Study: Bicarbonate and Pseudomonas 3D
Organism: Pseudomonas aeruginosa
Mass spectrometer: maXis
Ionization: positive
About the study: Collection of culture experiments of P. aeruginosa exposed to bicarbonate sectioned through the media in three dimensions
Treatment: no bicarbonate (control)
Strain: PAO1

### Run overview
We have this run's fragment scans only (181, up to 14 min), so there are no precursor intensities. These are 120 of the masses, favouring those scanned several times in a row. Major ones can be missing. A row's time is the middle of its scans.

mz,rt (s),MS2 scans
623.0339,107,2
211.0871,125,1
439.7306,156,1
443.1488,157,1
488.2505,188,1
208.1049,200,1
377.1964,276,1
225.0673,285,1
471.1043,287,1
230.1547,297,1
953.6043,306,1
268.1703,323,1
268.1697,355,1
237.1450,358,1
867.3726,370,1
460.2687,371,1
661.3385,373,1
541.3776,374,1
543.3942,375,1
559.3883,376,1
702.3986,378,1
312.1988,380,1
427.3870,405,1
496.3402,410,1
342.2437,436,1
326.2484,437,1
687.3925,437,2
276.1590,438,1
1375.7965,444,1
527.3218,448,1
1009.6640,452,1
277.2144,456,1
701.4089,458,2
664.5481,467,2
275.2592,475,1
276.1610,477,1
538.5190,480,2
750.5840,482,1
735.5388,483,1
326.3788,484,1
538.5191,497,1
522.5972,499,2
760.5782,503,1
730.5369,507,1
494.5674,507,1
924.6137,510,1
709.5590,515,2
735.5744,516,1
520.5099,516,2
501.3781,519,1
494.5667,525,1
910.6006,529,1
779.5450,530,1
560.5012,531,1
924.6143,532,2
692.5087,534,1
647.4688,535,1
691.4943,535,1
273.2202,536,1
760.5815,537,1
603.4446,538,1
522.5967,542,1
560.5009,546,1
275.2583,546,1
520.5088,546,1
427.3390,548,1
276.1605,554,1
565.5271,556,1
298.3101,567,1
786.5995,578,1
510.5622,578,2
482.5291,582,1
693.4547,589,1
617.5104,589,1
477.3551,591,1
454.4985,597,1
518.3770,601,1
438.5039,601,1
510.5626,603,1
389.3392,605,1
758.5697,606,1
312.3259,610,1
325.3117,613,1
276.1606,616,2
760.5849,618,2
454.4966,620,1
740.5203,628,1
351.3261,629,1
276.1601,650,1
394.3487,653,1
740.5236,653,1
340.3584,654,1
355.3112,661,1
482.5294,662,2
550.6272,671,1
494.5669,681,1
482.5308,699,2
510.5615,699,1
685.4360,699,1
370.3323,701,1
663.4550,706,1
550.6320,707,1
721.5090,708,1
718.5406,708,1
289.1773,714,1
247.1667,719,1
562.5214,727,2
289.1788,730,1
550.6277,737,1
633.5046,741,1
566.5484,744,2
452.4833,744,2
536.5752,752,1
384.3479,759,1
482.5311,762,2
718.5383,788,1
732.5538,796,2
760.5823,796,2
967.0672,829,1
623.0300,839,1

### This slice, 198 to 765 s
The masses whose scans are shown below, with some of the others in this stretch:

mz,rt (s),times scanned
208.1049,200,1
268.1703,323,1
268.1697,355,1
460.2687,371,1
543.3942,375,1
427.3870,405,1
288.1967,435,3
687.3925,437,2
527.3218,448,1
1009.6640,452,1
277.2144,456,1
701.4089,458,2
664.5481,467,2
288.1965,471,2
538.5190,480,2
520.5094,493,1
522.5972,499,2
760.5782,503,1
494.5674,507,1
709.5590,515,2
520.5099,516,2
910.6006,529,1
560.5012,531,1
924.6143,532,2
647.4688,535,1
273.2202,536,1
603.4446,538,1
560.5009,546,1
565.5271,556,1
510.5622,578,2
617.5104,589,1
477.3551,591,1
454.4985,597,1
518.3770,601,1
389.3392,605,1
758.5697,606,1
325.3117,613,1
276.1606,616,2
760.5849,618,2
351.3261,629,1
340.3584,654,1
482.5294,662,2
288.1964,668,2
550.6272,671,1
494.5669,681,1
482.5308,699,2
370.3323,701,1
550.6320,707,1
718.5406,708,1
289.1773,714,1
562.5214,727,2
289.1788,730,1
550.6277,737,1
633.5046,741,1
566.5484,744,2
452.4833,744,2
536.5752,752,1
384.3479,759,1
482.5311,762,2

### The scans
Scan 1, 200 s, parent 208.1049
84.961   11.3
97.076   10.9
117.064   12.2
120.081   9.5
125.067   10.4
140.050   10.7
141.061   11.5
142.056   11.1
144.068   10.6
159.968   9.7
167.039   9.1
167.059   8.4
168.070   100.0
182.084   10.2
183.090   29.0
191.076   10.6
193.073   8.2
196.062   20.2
Small ions: 97.076 C5H9N2+.

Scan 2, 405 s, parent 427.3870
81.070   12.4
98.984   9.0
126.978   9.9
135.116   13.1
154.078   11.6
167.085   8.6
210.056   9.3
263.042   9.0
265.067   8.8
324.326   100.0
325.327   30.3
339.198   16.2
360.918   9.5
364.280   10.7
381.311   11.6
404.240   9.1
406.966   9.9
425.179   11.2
Ion formula probably C25H51N2O3+. A better scan would help confirm this. (p = 0.72).
Peak assignments: m/z 81.070 C6H9+ | m/z 135.116 C10H15+ | m/z 324.326 C21H42NO+
Candidates for C25H50N2O3 [M+H]+, with the chance of each: carboxymethyl-dimethyl-[3-(octadecanoylamino)propyl]azanium, CCCCCCCCCCCCCCCCCC(=O)NCCC[N+](C)(C)CC(=O)[O-] (28%) | CC(C)CCCCCCCCCCCCCCC(=O)NCCC[N+](C)(C)CC(=O)[O-] (8%) | other (64%)

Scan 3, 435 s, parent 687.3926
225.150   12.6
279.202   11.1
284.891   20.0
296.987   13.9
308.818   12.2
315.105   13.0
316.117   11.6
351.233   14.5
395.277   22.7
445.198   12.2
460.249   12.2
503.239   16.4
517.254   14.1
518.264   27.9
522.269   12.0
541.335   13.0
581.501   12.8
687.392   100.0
Ion formula probably C33H60NaO13+. A better scan would help confirm this.

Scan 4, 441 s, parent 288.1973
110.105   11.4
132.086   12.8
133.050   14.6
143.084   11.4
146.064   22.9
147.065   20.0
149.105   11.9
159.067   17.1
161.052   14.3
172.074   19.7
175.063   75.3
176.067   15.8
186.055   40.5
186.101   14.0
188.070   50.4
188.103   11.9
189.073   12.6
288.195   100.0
Ion formula probably C18H26NO2+. Much of the strong signal is not assigned to this ion.

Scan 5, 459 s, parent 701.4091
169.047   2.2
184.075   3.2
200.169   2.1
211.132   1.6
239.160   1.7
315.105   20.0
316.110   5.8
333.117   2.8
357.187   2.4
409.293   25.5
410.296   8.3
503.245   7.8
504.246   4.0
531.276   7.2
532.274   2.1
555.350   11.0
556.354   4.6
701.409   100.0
[M+Na]+ of C34H62O13; a weak lead is CCCCCCCCCC(CC(=O)O)OC(=O)CC(CCCCCCC)OC1OC(C)C(O)C(O)C1OC1OC(C)C(O)C(O)C1O or something close to it. (p = 0.52).
Peak assignments: m/z 169.047 C6H10NaO4+ | m/z 211.132 C12H19O3+ | m/z 239.160 C12H24NaO3+ | m/z 555.350 C28H52NaO9+ | m/z 701.409 C34H62NaO13+ (precursor)
Candidates for C34H62O13 [M+Na]+, with the chance of each: CCCCCCCCCC(CC(=O)O)OC(=O)CC(CCCCCCC)OC1OC(C)C(O)C(O)C1OC1OC(C)C(O)C(O)C1O (38%) | other (62%)

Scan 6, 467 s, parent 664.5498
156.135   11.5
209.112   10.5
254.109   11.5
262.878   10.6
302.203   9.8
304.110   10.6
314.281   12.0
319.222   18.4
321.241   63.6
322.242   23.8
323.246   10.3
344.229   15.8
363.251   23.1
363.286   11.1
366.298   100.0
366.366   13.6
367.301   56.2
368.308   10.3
Ion formula probably C40H74NO6+. A better scan would help confirm this. (p = 0.80).
Peak assignments: m/z 321.241 C20H33O3+ | m/z 363.251 C22H35O4+ | m/z 363.286 C23H39O3+ | m/z 366.298 C22H40NO3+

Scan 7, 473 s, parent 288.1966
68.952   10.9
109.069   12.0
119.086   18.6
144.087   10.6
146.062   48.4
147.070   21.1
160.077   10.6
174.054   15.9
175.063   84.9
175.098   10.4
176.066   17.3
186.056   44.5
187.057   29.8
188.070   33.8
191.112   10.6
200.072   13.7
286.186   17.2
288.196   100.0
Composition C18H26NO2+; not identified further.

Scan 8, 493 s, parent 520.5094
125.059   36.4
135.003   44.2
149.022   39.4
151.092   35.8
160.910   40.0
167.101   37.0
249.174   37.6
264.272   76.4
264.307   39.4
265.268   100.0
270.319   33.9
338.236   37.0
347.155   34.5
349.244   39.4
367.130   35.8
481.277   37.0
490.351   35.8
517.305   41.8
Ion formula probably C34H66NO2+. Much of the strong signal is not assigned to this ion.

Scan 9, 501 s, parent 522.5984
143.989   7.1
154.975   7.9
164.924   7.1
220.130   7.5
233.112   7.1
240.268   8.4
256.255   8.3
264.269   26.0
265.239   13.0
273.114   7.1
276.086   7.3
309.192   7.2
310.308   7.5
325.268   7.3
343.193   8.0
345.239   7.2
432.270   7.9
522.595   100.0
Ion formula probably C36H76N+.

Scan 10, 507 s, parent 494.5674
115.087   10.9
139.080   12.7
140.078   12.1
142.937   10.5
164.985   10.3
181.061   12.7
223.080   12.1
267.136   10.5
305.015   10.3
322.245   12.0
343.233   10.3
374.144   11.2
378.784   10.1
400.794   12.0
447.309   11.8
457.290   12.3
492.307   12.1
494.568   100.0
Ion formula probably C34H72N+. A better scan would help confirm this. Much of the strong signal is not assigned to this ion.

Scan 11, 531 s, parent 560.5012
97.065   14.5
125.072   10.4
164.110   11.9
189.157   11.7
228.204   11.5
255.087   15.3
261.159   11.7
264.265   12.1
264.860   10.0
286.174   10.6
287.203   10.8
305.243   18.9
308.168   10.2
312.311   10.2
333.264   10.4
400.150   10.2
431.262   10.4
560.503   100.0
Composition C34H67NNaO3+; not identified further. This ion alone may not settle the call.

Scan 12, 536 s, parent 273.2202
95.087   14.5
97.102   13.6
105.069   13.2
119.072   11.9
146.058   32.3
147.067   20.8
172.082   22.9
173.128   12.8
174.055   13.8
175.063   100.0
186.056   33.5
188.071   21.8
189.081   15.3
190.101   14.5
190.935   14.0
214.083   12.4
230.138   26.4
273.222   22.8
Small ions: 105.069 C8H9+, 97.102 C7H13+.

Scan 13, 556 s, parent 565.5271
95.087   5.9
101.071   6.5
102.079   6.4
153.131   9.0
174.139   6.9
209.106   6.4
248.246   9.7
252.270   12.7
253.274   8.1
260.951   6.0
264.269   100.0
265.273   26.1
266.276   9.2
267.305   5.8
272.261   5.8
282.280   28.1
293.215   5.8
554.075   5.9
Small ions: 101.071 C4H9N2O+.

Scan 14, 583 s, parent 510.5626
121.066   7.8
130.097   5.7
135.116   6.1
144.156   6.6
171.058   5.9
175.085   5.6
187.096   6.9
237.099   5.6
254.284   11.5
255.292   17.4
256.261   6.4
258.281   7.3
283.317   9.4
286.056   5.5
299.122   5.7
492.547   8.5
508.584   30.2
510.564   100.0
Ion formula probably C34H72NO+. A better scan would help confirm this.

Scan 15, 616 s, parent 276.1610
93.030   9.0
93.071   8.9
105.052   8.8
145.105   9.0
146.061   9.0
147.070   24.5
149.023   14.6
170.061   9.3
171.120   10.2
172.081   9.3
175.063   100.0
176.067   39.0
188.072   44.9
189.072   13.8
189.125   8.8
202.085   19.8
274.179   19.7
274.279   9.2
Ion formula probably C16H22NO3+.

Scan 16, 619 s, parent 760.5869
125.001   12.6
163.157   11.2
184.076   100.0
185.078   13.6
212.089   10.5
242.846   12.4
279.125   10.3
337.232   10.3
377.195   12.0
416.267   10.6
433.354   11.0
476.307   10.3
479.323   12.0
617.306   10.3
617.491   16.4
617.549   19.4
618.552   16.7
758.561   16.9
C42H83NO8P+; most likely C42H82NO8P as [M+H]+. No structure assigned. (p = 0.94).
Peak assignments: m/z 184.076 C12H10NO+ | m/z 617.491 C35H70O6P+ | m/z 617.549 C40H73O4+

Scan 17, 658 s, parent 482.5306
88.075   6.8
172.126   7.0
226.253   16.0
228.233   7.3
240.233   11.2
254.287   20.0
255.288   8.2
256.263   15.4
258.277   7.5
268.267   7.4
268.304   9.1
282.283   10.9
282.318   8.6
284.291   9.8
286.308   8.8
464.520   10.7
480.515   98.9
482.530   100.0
Tentative formulas, best first: C32H68NO+, score 0.88. The first would be C32H67NO as [M+H]+. Assuming C32H68NO+: assigned product ions: 464.520 C32H66N+, 286.308 C18H40NO+, 258.277 C16H36NO+, 256.263 C16H34NO+, 228.233 C14H30NO+, 226.253 C15H32N+, 88.075 C4H10NO+. Precursor loses H2O to 464.520.

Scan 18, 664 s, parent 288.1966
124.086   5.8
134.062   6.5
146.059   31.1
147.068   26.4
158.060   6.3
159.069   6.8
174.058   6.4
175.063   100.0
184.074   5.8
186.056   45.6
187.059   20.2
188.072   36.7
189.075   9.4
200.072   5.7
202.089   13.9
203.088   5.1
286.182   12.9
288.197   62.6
Composition C18H26NO2+; not identified further. A better scan would help confirm this. (p = 0.92).
Peak assignments: m/z 146.059 C9H8NO+ | m/z 147.068 C9H9NO+• | m/z 158.060 C10H8NO+ | m/z 175.063 C10H9NO2+• | m/z 288.197 C18H26NO2+ (precursor)

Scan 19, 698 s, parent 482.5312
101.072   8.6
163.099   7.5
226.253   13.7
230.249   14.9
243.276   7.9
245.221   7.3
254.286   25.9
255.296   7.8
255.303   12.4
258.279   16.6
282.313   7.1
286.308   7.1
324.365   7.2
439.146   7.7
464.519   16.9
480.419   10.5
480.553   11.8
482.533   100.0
Tentative formulas, best first: C32H68NO+, score 0.87. The first would be C32H67NO as [M+H]+. Assuming C32H68NO+: fragments: 464.519 C32H66N+, 286.308 C18H40NO+, 282.313 C19H40N+, 258.279 C16H36NO+, 255.303 C18H39+, 254.286 C17H36N+, 230.249 C14H32NO+, 226.253 C15H32N+. Precursor loses H2O to 464.519.

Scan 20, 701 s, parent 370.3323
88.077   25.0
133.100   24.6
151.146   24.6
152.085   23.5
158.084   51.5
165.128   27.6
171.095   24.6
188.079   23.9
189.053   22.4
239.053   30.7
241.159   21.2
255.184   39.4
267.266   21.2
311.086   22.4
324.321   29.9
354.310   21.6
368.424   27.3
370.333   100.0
Ion formula probably C22H44NO3+.

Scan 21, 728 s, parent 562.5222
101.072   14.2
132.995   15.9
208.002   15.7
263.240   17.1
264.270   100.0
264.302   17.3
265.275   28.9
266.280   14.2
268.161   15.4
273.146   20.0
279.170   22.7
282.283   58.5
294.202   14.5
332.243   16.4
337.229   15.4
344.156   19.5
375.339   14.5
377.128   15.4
Composition C36H68NO3+; not identified further. A better scan would help confirm this. Much of the strong signal is not assigned to this ion.

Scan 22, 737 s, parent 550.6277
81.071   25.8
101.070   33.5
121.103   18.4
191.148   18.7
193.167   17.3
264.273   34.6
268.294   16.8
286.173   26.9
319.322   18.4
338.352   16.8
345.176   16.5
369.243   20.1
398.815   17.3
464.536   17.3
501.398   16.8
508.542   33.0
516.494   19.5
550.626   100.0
Ion formula probably C38H80N+. Much of the strong signal is not assigned to this ion.

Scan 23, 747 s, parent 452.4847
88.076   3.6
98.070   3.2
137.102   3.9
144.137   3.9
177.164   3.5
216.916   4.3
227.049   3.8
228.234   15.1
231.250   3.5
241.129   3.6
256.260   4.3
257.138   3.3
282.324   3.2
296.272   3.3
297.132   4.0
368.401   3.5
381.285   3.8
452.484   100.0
Ion formula probably C30H62NO+. A better scan would help confirm this.

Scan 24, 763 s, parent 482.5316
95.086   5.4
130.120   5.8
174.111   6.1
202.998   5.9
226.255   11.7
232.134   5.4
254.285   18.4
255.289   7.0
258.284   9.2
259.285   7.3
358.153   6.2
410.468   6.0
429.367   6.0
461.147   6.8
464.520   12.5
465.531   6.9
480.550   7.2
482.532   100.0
Composition C32H68NO+; not identified further. A better scan would help confirm this.

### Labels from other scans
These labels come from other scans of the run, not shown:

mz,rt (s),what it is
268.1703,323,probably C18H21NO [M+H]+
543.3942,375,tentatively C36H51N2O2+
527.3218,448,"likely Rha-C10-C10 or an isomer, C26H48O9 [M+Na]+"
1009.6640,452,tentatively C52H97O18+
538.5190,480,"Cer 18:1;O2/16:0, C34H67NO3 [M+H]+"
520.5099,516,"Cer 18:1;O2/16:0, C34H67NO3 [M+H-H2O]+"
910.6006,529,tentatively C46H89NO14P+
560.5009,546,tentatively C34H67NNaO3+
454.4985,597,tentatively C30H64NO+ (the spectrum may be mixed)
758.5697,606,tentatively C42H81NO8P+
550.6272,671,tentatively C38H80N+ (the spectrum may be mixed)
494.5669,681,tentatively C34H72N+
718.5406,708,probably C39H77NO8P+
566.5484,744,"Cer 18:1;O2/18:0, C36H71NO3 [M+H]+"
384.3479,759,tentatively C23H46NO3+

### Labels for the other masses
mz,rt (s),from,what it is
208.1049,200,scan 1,not assigned
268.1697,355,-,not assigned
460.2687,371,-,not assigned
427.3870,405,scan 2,tentatively C25H51N2O3+
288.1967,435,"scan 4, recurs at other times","tentatively C18H26NO2+ (the spectrum may be mixed) (perhaps background, or a peak's tail)"
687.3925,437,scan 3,tentatively C33H60NaO13+
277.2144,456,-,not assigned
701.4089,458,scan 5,"tentatively CCCCCCCCCC(CC(=O)O)OC(=O)CC(CCCCCCC)OC1OC(C)C(O)C(O)C1OC1OC(C)C(O)C(O)C1O or an isomer, C34H62O13 [M+Na]+"
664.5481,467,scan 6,tentatively C40H74NO6+
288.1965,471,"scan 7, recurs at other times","probably C18H26NO2+ (perhaps background, or a peak's tail)"
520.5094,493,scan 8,tentatively C34H66NO2+ (the spectrum may be mixed)
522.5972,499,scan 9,tentatively C36H76N+
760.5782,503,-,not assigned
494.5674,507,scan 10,tentatively C34H72N+ (the spectrum may be mixed)
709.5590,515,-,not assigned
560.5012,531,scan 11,probably C34H67NNaO3+
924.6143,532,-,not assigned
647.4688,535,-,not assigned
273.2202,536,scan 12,not assigned
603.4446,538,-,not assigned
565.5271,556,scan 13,not assigned
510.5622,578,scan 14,tentatively C34H72NO+
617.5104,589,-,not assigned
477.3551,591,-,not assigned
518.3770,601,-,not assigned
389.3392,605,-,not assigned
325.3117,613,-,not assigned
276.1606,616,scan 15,tentatively C16H22NO3+
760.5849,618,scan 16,probably C42H82NO8P [M+H]+
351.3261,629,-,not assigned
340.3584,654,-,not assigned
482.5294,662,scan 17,not assigned
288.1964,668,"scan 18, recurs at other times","probably C18H26NO2+ (perhaps background, or a peak's tail)"
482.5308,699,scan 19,not assigned
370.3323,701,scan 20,tentatively C22H44NO3+
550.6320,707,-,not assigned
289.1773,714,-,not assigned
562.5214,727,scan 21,probably C36H68NO3+ (the spectrum may be mixed)
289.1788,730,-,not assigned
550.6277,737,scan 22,tentatively C38H80N+ (the spectrum may be mixed)
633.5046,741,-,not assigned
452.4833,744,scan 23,tentatively C30H62NO+
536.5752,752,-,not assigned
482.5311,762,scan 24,probably C32H68NO+